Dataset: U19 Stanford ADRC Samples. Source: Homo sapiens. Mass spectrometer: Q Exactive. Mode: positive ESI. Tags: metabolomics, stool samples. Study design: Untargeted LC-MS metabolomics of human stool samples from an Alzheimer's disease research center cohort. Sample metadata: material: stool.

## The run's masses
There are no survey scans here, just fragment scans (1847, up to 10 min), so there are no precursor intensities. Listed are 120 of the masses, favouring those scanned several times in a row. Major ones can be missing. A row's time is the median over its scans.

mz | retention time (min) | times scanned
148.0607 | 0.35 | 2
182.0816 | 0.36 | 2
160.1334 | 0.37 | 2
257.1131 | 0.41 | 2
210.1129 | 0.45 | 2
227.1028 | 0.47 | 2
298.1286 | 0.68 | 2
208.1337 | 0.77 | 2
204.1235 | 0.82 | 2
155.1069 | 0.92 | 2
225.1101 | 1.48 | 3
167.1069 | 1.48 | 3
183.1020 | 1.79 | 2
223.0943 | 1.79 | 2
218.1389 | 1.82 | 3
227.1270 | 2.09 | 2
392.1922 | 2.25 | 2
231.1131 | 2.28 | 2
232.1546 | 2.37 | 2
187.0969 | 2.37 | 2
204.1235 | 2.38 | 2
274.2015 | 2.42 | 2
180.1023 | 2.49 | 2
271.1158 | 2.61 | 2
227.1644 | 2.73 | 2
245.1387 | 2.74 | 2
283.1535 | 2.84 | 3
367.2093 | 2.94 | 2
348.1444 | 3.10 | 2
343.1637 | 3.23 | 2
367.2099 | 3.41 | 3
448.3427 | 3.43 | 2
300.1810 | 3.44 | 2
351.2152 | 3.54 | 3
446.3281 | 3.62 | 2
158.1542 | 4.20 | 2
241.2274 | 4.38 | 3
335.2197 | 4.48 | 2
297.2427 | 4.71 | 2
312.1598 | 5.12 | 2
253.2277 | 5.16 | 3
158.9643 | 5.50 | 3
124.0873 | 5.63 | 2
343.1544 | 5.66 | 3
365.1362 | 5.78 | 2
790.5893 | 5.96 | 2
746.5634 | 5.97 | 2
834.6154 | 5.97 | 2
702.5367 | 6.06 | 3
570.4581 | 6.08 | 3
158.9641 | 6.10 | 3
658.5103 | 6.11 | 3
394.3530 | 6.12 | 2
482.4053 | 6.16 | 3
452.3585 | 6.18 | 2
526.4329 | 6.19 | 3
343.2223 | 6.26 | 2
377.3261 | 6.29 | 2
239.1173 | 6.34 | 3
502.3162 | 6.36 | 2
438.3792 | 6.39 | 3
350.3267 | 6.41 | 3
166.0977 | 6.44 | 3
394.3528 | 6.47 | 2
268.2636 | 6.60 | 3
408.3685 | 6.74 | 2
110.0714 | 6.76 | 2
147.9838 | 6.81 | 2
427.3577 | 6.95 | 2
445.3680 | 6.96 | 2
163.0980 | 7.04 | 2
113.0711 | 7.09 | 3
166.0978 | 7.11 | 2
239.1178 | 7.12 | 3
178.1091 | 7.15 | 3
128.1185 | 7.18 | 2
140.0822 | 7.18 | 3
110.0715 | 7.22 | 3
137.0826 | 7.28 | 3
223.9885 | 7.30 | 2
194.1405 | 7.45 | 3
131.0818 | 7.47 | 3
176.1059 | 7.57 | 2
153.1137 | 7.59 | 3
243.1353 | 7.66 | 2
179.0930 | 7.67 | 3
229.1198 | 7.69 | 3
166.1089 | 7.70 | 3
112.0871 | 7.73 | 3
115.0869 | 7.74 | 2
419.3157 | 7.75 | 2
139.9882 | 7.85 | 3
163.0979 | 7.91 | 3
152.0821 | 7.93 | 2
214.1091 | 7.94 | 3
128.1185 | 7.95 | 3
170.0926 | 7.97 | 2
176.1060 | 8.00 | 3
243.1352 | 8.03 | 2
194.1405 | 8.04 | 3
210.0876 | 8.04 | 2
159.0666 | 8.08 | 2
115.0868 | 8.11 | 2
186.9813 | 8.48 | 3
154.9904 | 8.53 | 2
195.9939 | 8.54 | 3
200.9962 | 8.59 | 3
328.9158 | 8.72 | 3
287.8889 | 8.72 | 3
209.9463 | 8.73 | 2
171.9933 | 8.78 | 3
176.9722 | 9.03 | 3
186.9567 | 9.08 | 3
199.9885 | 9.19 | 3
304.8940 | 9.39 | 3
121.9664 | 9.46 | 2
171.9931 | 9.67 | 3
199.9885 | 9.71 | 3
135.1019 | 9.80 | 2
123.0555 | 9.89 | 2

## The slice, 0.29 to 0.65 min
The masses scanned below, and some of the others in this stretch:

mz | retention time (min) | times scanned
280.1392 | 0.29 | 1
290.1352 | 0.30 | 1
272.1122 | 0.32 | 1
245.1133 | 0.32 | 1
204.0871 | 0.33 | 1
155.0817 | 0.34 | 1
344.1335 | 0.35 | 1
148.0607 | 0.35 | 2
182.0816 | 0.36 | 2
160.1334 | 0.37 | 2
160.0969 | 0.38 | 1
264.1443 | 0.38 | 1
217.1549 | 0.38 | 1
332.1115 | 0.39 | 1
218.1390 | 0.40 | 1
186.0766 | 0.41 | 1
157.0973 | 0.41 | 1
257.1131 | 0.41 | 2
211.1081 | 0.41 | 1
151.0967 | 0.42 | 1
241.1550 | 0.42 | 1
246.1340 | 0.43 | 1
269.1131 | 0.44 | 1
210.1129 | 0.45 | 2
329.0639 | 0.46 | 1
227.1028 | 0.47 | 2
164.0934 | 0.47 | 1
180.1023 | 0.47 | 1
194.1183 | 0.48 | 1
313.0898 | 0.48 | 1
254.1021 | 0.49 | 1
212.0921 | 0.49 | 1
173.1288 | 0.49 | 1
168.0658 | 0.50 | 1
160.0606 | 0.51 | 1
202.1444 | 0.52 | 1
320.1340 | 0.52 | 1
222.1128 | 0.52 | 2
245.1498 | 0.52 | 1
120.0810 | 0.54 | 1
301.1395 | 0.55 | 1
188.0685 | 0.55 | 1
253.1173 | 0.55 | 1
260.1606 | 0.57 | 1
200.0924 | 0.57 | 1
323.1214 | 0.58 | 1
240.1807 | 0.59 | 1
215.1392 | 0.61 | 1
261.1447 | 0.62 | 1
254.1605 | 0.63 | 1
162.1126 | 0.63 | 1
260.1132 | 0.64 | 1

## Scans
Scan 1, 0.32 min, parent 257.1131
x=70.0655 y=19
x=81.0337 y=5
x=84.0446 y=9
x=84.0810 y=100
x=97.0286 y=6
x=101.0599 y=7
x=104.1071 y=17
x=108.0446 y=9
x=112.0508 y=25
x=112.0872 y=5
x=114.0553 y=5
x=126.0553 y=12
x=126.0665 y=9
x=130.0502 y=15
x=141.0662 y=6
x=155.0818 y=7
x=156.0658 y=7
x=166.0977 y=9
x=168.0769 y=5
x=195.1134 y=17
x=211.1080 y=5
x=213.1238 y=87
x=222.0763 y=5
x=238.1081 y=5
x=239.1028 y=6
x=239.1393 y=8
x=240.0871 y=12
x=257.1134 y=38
Ion formula probably C11H17N2O5+. Confidence 0.59.
Fragment ions:
70.0655 C4H8N+
81.0337 C5H5O+
84.0446 C4H6NO+
84.0810 C5H10N+
97.0286 C5H5O2+
101.0599 C5H9O2+
104.1071 C5H14NO+
108.0446 C6H6NO+
126.0553 C6H8NO2+
130.0502 C5H8NO3+
141.0662 C6H9N2O2+
155.0818 C7H11N2O2+
156.0658 C7H10NO3+
195.1134 C10H15N2O2+ loss of CH2O3
211.1080 C10H15N2O3+ loss of CH2O2
213.1238 C10H17N2O3+ loss of CO2
222.0763 C11H12NO4+ loss of H2O + NH3
239.1028 C11H15N2O4+ loss of H2O
240.0871 C11H14NO5+ loss of NH3
257.1134 precursor
Possible structures for C11H16N2O5 [M+H]+ (probability):
O=C(O)C1CCCN1C(=O)C1CCCN1C(=O)O 0.37
other 0.63

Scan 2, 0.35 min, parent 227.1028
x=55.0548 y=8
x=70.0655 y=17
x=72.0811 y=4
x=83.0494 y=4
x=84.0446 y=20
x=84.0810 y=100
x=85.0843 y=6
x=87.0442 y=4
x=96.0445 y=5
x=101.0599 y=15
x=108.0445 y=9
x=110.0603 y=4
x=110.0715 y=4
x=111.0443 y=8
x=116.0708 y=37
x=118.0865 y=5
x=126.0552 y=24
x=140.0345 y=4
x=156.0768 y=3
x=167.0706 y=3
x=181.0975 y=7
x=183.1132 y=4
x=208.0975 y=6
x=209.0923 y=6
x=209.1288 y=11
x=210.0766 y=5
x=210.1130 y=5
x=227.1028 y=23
Composition C10H15N2O4+; not identified further. Confidence 1.00. Likely class: Carboxylic acids and derivatives.
Fragment ions:
55.0548 C4H7+
70.0655 C4H8N+
84.0446 C4H6NO+
84.0810 C5H10N+
96.0445 C5H6NO+
101.0599 C5H9O2+
108.0445 C6H6NO+
111.0443 C6H7O2+
116.0708 C5H10NO2+
118.0865 C5H12NO2+
126.0552 C6H8NO2+
140.0345 C6H6NO3+ loss of C4H9NO
181.0975 C9H13N2O2+ loss of CH2O2
209.0923 C10H13N2O3+ loss of H2O
210.0766 C10H12NO4+ loss of NH3
227.1028 precursor

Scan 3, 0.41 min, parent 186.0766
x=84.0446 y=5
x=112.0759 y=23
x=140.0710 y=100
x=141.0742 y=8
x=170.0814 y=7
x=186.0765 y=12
Composition C8H12NO4+; not identified further. Confidence 1.00.
Fragment ions:
84.0446 C4H6NO+
112.0759 C6H10NO+ loss of C2H2O3
140.0710 C7H10NO2+ loss of CH2O2
186.0765 precursor

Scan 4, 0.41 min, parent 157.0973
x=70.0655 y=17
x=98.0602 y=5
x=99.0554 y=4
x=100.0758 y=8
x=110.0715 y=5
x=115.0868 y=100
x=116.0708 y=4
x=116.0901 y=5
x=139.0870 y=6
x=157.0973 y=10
C7H13N2O2+; most likely C7H12N2O2 as [M+H]+. No structure assigned. Confidence 0.81.
Fragment ions:
70.0655 C4H8N+ loss of C3H5NO2
98.0602 C5H8NO+ loss of C2H5NO
100.0758 C5H10NO+ loss of C2H3NO
115.0868 C5H11N2O+ loss of C2H2O
139.0870 C7H11N2O+ loss of H2O
157.0973 precursor
Possible structures for C7H12N2O2 [M+H]+ (probability):
CC(=O)NC1CCCNC1=O 0.33
other 0.67

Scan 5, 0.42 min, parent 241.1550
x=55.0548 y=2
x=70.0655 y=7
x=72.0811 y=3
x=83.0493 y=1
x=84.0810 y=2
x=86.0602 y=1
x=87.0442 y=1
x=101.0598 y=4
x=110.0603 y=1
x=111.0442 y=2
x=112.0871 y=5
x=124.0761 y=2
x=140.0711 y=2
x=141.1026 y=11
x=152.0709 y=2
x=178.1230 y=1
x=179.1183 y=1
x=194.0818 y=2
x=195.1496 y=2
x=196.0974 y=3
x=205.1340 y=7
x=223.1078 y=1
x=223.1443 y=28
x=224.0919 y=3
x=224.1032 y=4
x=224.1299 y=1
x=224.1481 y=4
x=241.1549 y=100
C12H21N2O3+; most likely C12H20N2O3 as [M+H]+. No structure assigned. Confidence 0.78.
Fragment ions:
55.0548 C4H7+
70.0655 C4H8N+
72.0811 C4H10N+
83.0493 C5H7O+
84.0810 C5H10N+
86.0602 C4H8NO+
87.0442 C4H7O2+
101.0598 C5H9O2+
110.0603 C6H8NO+
111.0442 C6H7O2+
124.0761 C7H10NO+
140.0711 C7H10NO2+
141.1026 C7H13N2O+
152.0709 C8H10NO2+ loss of C4H11NO
178.1230 C11H16NO+ loss of CH5NO2
179.1183 C10H15N2O+ loss of C2H6O2
195.1496 C11H19N2O+ loss of CH2O2
196.0974 C10H14NO3+ loss of C2H7N
205.1340 C12H17N2O+ loss of 2 H2O
223.1443 C12H19N2O2+ loss of H2O
241.1549 precursor

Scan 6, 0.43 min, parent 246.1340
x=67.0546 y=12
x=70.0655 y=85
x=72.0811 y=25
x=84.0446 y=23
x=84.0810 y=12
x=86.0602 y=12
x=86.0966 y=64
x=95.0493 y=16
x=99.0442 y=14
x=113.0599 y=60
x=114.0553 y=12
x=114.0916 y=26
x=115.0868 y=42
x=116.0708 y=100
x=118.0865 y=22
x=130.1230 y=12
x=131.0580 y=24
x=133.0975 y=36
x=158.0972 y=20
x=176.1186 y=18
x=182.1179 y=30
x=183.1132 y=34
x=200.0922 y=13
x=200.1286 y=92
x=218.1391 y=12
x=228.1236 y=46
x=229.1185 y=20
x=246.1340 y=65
Composition C11H20NO5+; not identified further. Confidence 0.98. Likely class: Carboxylic acids and derivatives.
Fragment ions:
67.0546 C5H7+
70.0655 C4H8N+
72.0811 C4H10N+
84.0446 C4H6NO+
84.0810 C5H10N+
86.0602 C4H8NO+
86.0966 C5H12N+
95.0493 C6H7O+
99.0442 C5H7O2+
113.0599 C6H9O2+
114.0553 C5H8NO2+
114.0916 C6H12NO+
116.0708 C5H10NO2+
118.0865 C5H12NO2+
130.1230 C7H16NO+
182.1179 C10H16NO2+ loss of CH2O2 + H2O
200.0922 C9H14NO4+ loss of C2H6O
200.1286 C10H18NO3+ loss of CH2O2
218.1391 C10H20NO4+ loss of CO
228.1236 C11H18NO4+ loss of H2O
246.1340 precursor

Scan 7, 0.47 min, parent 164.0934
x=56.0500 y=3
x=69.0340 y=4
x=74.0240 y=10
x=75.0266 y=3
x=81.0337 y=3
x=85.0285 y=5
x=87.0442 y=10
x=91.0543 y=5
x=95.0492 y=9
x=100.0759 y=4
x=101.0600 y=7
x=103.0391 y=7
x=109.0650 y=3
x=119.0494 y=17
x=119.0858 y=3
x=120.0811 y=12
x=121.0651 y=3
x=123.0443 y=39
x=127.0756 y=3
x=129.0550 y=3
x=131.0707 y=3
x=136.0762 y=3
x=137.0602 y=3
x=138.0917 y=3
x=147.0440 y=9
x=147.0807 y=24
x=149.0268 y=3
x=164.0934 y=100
Ion formula probably C7H10N5+. Another ion of the same compound would help confirm this.

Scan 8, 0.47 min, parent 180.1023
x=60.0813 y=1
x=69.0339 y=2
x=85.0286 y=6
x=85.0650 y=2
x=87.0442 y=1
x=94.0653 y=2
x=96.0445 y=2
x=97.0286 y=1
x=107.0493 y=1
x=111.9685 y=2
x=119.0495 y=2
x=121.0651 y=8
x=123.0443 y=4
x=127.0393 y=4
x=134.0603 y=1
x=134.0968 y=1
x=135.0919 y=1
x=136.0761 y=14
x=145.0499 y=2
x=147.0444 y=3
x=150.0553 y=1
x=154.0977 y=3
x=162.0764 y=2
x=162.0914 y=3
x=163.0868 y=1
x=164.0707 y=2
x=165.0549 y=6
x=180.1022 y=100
Precursor loses H2O to 162.0914, CH2O2 to 134.0968. By mass alone: 136.0761 C8H10NO+, 135.0919 C8H11N2+, 134.0968 C9H12N+, 123.0443 C7H7O2+, 121.0651 C8H9O+, 107.0493 C7H7O+, 97.0286 C5H5O2+, 96.0445 C5H6NO+, 94.0653 C6H8N+, 87.0442 C4H7O2+, 85.0650 C5H9O+, 85.0286 C4H5O2+, 69.0339 C4H5O+, 60.0813 C3H10N+. Commonly read as 136.0761 (tyrosine immonium), 85.0286 (the acylcarnitine marker), though other structures fit.

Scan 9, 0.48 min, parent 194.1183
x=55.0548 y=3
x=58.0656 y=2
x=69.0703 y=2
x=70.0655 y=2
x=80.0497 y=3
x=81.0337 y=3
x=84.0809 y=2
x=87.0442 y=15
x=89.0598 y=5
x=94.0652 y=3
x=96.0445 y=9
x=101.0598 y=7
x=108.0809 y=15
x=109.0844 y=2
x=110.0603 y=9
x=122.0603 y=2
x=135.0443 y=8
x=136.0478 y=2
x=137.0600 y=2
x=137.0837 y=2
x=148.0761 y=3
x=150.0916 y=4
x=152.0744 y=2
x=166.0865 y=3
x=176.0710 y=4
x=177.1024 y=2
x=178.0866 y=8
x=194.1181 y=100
Ion formula probably C11H16NO2+. Confidence 0.81.
Fragment ions:
55.0548 C4H7+
58.0656 C3H8N+
69.0703 C5H9+
70.0655 C4H8N+
80.0497 C5H6N+
81.0337 C5H5O+
84.0809 C5H10N+
87.0442 C4H7O2+
94.0652 C6H8N+
96.0445 C5H6NO+ loss of C6H10O
101.0598 C5H9O2+ loss of C6H7N
108.0809 C7H10N+ loss of C4H6O2
110.0603 C6H8NO+ loss of C5H8O
122.0603 C7H8NO+ loss of C4H8O
135.0443 C8H7O2+ loss of C3H9N
137.0600 C8H9O2+ loss of C3H7N
137.0837 C8H11NO+•
148.0761 C9H10NO+ loss of C2H6O
150.0916 C9H12NO+ loss of C2H4O
166.0865 C9H12NO2+ loss of C2H4
178.0866 C10H12NO2+ loss of CH4
194.1181 precursor

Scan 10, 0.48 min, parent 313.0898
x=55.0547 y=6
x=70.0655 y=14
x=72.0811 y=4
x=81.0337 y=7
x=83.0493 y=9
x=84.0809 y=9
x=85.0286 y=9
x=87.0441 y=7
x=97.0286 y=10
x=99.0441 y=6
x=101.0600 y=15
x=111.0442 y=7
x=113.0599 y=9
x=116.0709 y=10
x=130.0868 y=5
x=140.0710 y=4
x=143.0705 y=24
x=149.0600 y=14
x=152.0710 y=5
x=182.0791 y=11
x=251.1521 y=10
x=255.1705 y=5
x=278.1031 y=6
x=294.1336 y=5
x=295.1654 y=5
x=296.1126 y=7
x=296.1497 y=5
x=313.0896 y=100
By mass alone: 152.0710 C8H10NO2+, 143.0705 C7H11O3+, 140.0710 C7H10NO2+, 130.0868 C6H12NO2+, 116.0709 C5H10NO2+, 113.0599 C6H9O2+, 111.0442 C6H7O2+, 101.0600 C5H9O2+, 99.0441 C5H7O2+, 97.0286 C5H5O2+, 87.0441 C4H7O2+, 85.0286 C4H5O2+, 84.0809 C5H10N+, 83.0493 C5H7O+, 81.0337 C5H5O+, 72.0811 C4H10N+, 70.0655 C4H8N+, 55.0547 C4H7+. Commonly read as 84.0809 (lysine or pipecolate immonium), 70.0655 (proline immonium), though other structures fit.

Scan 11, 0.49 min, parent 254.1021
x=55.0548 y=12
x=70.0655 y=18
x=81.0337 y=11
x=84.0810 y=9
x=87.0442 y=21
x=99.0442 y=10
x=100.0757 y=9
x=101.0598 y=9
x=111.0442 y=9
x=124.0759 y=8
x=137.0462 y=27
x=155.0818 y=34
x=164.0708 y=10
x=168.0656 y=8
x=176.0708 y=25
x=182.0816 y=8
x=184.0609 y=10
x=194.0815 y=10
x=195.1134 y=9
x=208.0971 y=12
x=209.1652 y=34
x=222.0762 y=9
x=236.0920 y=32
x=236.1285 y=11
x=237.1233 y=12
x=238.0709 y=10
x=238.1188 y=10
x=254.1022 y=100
Ion formula probably C12H16NO5+. Another ion of the same compound would help confirm this. Confidence 0.89.
Fragment ions:
55.0548 C4H7+
70.0655 C4H8N+
81.0337 C5H5O+
84.0810 C5H10N+
87.0442 C4H7O2+
99.0442 C5H7O2+
100.0757 C5H10NO+
101.0598 C5H9O2+
111.0442 C6H7O2+
124.0759 C7H10NO+
164.0708 C9H10NO2+ loss of C3H6O3
168.0656 C8H10NO3+ loss of C4H6O2
176.0708 C10H10NO2+ loss of C2H6O3
182.0816 C9H12NO3+ loss of C3H4O2
184.0609 C8H10NO4+ loss of C4H6O
194.0815 C10H12NO3+ loss of C2H4O2
208.0971 C11H14NO3+ loss of CH2O2
222.0762 C11H12NO4+ loss of CH4O
236.0920 C12H14NO4+ loss of H2O
238.0709 C11H12NO5+ loss of CH4
254.1022 precursor

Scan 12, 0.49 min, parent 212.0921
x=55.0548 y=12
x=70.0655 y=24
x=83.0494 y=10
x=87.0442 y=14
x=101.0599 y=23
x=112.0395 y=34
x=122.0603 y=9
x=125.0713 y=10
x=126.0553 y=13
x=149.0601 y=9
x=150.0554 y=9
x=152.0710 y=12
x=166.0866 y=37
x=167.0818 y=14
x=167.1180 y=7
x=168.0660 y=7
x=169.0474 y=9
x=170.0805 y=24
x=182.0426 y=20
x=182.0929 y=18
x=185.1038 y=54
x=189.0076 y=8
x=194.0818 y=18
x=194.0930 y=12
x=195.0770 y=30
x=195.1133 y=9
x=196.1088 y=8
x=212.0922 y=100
Composition C10H14NO4+; not identified further. A better scan would help confirm this. Confidence 0.95.
Fragment ions:
55.0548 C4H7+
70.0655 C4H8N+
83.0494 C5H7O+
87.0442 C4H7O2+
101.0599 C5H9O2+
112.0395 C5H6NO2+
122.0603 C7H8NO+ loss of C3H6O3
126.0553 C6H8NO2+ loss of C4H6O2
149.0601 C9H9O2+ loss of CH5NO2
150.0554 C8H8NO2+ loss of C2H6O2
152.0710 C8H10NO2+ loss of C2H4O2
166.0866 C9H12NO2+ loss of CH2O2
168.0660 C8H10NO3+ loss of C2H4O
194.0818 C10H12NO3+ loss of H2O
212.0922 precursor

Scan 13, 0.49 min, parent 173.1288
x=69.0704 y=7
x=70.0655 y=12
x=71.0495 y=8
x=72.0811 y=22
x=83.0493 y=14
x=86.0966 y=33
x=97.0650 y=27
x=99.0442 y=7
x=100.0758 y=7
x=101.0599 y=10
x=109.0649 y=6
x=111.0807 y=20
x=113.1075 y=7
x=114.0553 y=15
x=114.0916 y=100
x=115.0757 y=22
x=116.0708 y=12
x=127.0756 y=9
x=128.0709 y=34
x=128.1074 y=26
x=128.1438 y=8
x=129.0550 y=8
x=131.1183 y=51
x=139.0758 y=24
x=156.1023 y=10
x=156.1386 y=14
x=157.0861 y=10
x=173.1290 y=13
[M+H]+ of C8H16N2O2; best candidate, uncertain: N-(4-acetamidobutyl)acetamide, CC(=O)NCCCCNC(C)=O. Confidence 0.56. Likely class: Carboxylic acids and derivatives.
Fragment ions:
69.0704 C5H9+
70.0655 C4H8N+
71.0495 C4H7O+
72.0811 C4H10N+
83.0493 C5H7O+ loss of C3H10N2O
86.0966 C5H12N+ loss of C3H5NO2
97.0650 C6H9O+ loss of C2H8N2O
99.0442 C5H7O2+ loss of C3H10N2
100.0758 C5H10NO+ loss of C3H7NO
101.0599 C5H9O2+ loss of C3H8N2
109.0649 C7H9O+
111.0807 C7H11O+ loss of CH6N2O
113.1075 C6H13N2+ loss of C2H4O2
114.0553 C5H8NO2+ loss of C3H9N
114.0916 C6H12NO+ loss of C2H5NO
115.0757 C6H11O2+ loss of C2H6N2
116.0708 C5H10NO2+ loss of C3H7N
127.0756 C7H11O2+ loss of CH6N2
128.0709 C6H10NO2+ loss of C2H7N
128.1074 C7H14NO+ loss of CH3NO
131.1183 C6H15N2O+ loss of C2H2O
156.1023 C8H14NO2+ loss of NH3
173.1290 precursor
Possible structures for C8H16N2O2 [M+H]+ (probability):
N-(4-acetamidobutyl)acetamide, CC(=O)NCCCCNC(C)=O 0.56
other 0.44

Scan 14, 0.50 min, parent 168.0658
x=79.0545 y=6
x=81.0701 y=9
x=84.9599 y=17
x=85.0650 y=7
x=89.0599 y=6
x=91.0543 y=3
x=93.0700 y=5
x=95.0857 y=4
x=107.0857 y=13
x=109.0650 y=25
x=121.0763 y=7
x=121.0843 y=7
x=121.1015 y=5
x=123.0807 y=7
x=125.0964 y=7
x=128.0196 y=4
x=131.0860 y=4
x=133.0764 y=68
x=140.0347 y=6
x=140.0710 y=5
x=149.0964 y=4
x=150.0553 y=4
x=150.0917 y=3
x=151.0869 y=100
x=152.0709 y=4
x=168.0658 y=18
Ion formula probably C8H10NO3+. Much of the strong signal is not assigned to this ion.

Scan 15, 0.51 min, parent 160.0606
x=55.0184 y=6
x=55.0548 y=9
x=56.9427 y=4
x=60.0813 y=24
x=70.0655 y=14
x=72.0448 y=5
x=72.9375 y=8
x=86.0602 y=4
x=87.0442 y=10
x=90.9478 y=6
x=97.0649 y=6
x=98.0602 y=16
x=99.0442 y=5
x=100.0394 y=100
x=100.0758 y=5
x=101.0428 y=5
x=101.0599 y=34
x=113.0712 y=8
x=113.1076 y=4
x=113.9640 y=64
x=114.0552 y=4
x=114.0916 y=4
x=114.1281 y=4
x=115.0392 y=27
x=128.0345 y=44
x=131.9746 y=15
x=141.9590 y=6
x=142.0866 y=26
C6H10NO4+; most likely C6H9NO4 as [M+H]+. No structure assigned. Confidence 0.83.
Fragment ions:
55.0184 C3H3O+
55.0548 C4H7+
60.0813 C3H10N+ loss of C3O4
70.0655 C4H8N+ loss of C2H2O4
72.0448 C3H6NO+ loss of C3H4O3
87.0442 C4H7O2+ loss of C2H3NO2
98.0602 C5H8NO+ loss of CH2O3
99.0442 C5H7O2+ loss of CH3NO2
100.0394 C4H6NO2+ loss of C2H4O2
101.0599 C5H9O2+ loss of CHNO2
115.0392 C5H7O3+ loss of CH3NO
128.0345 C5H6NO3+ loss of CH4O

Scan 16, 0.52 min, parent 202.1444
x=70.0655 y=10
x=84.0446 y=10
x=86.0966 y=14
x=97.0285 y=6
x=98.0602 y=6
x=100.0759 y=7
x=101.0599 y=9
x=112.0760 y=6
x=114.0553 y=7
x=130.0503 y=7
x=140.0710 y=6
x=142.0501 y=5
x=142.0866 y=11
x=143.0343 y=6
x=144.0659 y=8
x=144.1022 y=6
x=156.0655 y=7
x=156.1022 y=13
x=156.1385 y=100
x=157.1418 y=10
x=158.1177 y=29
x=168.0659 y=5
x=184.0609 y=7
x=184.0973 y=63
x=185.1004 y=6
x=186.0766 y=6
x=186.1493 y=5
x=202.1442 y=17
C10H20NO3+; most likely C10H19NO3 as [M+H]+. No structure assigned. Confidence 0.90. Likely class: Carboxylic acids and derivatives.
Fragment ions:
70.0655 C4H8N+
84.0446 C4H6NO+
86.0966 C5H12N+
97.0285 C5H5O2+
98.0602 C5H8NO+
100.0759 C5H10NO+
101.0599 C5H9O2+
112.0760 C6H10NO+ loss of C4H10O2
114.0553 C5H8NO2+ loss of C5H12O
130.0503 C5H8NO3+ loss of C5H12
140.0710 C7H10NO2+
142.0866 C7H12NO2+ loss of C3H8O
144.0659 C6H10NO3+ loss of C4H10
144.1022 C7H14NO2+ loss of C3H6O
156.1022 C8H14NO2+ loss of C2H6O
156.1385 C9H18NO+ loss of CH2O2
158.1177 C8H16NO2+ loss of C2H4O
202.1442 precursor
Possible structures for C10H19NO3 [M+H]+ (probability):
CC(=O)CC(C)NC(C(=O)O)C(C)C 0.07
CC(=O)C(C)NC(CC(C)C)C(=O)O (in silico) 0.04
CCC(C)C(NC(C)C(C)=O)C(=O)O (in silico) 0.03
other 0.86

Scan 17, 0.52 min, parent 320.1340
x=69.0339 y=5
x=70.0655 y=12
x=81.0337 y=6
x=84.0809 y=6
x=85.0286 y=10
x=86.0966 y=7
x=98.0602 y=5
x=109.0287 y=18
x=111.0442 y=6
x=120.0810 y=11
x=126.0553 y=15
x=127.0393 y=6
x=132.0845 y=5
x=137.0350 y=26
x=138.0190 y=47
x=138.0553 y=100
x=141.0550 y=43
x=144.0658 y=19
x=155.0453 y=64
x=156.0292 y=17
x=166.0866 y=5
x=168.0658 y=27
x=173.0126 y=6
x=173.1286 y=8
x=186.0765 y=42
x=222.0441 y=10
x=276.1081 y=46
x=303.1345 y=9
C13H22NO8+; most likely C13H21NO8 as [M+H]+. No structure assigned. Confidence 0.78.
Fragment ions:
69.0339 C4H5O+
70.0655 C4H8N+
81.0337 C5H5O+
84.0809 C5H10N+
85.0286 C4H5O2+
86.0966 C5H12N+
98.0602 C5H8NO+
109.0287 C6H5O2+
111.0442 C6H7O2+
120.0810 C8H10N+
126.0553 C6H8NO2+
127.0393 C6H7O3+
138.0190 C6H4NO3+
138.0553 C7H8NO2+
141.0550 C7H9O3+
144.0658 C6H10NO3+
156.0292 C6H6NO4+
166.0866 C9H12NO2+
168.0658 C8H10NO3+
186.0765 C8H12NO4+
276.1081 C11H18NO7+ loss of C2H4O

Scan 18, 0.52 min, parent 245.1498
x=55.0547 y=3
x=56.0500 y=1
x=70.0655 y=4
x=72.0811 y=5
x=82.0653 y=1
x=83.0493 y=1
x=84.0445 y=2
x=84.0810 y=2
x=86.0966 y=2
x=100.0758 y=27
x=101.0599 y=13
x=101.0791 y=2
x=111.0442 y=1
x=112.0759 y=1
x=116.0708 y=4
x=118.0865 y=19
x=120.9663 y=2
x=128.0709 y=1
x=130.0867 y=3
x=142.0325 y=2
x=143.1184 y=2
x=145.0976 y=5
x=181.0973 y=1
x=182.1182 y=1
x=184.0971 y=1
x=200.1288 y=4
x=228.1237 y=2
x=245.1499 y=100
Composition C11H21N2O4+; not identified further. Confidence 1.00. Likely class: Carboxylic acids and derivatives.
Fragment ions:
55.0547 C4H7+
70.0655 C4H8N+
72.0811 C4H10N+
82.0653 C5H8N+
83.0493 C5H7O+
84.0445 C4H6NO+
84.0810 C5H10N+
86.0966 C5H12N+
100.0758 C5H10NO+
101.0599 C5H9O2+
116.0708 C5H10NO2+
118.0865 C5H12NO2+
128.0709 C6H10NO2+
130.0867 C6H12NO2+
143.1184 C7H15N2O+
145.0976 C6H13N2O2+
182.1182 C10H16NO2+ loss of CH5NO2
184.0971 C9H14NO3+ loss of C2H7NO
200.1288 C10H18NO3+ loss of CH3NO
228.1237 C11H18NO4+ loss of NH3
245.1499 precursor

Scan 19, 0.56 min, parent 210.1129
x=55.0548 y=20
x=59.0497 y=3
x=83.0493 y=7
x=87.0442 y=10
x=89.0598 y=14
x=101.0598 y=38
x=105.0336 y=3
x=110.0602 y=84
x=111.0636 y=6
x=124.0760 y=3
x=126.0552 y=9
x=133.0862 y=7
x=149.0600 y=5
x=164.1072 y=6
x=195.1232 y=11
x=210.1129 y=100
Composition C11H16NO3+; not identified further. Confidence 0.99.
Fragment ions:
55.0548 C4H7+
83.0493 C5H7O+
87.0442 C4H7O2+
101.0598 C5H9O2+
110.0602 C6H8NO+
126.0552 C6H8NO2+ loss of C5H8O
149.0600 C9H9O2+ loss of C2H7NO
164.1072 C10H14NO+ loss of CH2O2
210.1129 precursor
Possible structures for C11H15NO3 [M+H]+ (probability):
5-(4-methyl-2-oxo-1-pyridinyl)pentanoic acid, Cc1ccn(CCCCC(=O)O)c(=O)c1 0.06
5-(3-methyl-2-oxo-1-pyridinyl)pentanoic acid, Cc1cccn(CCCCC(=O)O)c1=O 0.04
other 0.90

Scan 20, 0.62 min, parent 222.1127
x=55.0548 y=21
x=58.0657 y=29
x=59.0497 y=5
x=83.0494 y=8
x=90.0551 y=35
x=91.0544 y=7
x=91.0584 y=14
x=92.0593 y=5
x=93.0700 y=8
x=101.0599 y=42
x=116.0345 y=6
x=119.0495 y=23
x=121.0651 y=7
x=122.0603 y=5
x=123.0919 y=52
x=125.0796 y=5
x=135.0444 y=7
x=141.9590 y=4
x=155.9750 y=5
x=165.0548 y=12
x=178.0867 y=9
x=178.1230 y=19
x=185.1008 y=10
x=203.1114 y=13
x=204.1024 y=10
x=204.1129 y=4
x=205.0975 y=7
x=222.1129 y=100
Composition C12H16NO3+; not identified further. Confidence 0.99.
Fragment ions:
55.0548 C4H7+
58.0657 C3H8N+
59.0497 C3H7O+
83.0494 C5H7O+
90.0551 C3H8NO2+
91.0544 C7H7+
93.0700 C7H9+
101.0599 C5H9O2+
116.0345 C4H6NO3+
119.0495 C8H7O+
121.0651 C8H9O+
122.0603 C7H8NO+
135.0444 C8H7O2+ loss of C4H9NO
165.0548 C9H9O3+ loss of C3H7N
178.0867 C10H12NO2+ loss of C2H4O
178.1230 C11H16NO+ loss of CO2
204.1024 C12H14NO2+ loss of H2O
222.1129 precursor

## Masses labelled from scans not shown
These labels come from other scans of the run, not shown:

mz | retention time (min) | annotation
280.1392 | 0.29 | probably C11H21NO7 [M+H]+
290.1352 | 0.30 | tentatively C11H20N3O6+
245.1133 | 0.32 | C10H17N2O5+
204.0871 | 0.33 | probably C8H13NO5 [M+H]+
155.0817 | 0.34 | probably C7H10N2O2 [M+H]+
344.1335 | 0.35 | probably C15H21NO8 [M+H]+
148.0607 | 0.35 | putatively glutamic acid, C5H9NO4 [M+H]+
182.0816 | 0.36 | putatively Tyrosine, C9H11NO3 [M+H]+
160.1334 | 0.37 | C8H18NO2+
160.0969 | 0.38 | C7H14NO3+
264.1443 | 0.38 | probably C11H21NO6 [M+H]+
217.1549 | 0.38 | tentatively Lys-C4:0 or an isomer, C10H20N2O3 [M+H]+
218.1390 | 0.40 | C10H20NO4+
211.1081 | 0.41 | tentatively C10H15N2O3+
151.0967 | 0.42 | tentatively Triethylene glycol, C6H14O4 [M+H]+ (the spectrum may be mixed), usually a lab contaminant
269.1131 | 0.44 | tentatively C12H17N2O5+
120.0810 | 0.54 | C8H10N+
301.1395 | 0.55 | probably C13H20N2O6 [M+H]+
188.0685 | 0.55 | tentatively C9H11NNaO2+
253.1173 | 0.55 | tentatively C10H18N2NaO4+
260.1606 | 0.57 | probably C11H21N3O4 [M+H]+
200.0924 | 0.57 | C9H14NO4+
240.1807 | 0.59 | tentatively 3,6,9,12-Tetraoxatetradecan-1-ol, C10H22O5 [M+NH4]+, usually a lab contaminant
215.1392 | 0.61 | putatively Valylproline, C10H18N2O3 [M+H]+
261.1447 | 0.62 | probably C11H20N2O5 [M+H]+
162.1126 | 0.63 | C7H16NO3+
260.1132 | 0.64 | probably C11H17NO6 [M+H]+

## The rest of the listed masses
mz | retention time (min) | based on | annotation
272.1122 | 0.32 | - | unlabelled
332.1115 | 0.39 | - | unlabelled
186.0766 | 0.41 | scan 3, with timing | probably [M+H-H2O]+ of the molecule that gives 204.0871 (C8H13NO5)
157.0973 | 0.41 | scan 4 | probably C7H12N2O2 [M+H]+
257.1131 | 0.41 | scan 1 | tentatively C11H17N2O5+
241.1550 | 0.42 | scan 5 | probably C12H20N2O3 [M+H]+
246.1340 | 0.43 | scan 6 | C11H20NO5+
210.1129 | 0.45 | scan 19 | C11H16NO3+
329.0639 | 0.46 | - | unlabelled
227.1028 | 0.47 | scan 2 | C10H15N2O4+
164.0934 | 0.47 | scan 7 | tentatively C7H10N5+
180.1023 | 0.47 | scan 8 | unlabelled
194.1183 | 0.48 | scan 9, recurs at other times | tentatively C11H16NO2+ (perhaps background, or a peak's tail)
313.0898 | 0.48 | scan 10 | unlabelled
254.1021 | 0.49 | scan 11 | tentatively C12H16NO5+
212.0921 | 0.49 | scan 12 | probably C10H14NO4+
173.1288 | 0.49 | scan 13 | tentatively N-(4-acetamidobutyl)acetamide, C8H16N2O2 [M+H]+
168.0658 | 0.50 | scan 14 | tentatively C8H10NO3+ (the spectrum may be mixed)
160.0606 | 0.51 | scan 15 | probably C6H9NO4 [M+H]+
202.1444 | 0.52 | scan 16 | probably C10H19NO3 [M+H]+
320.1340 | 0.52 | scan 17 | probably C13H21NO8 [M+H]+
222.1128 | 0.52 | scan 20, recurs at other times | C12H16NO3+ (perhaps background, or a peak's tail)
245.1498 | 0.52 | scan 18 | C11H21N2O4+
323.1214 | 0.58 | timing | probably [M+Na]+ of the molecule that gives 301.1395 (C13H20N2O6)
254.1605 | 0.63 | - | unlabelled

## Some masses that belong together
- At 0.33 min, 2 masses probably come from one molecule, C8H13NO5: 204.0871 [M+H]+ and 186.0766 [M+H-H2O]+.
- At 0.55 min, 2 masses probably come from one molecule, C13H20N2O6: 301.1395 [M+H]+ and 323.1214 [M+Na]+.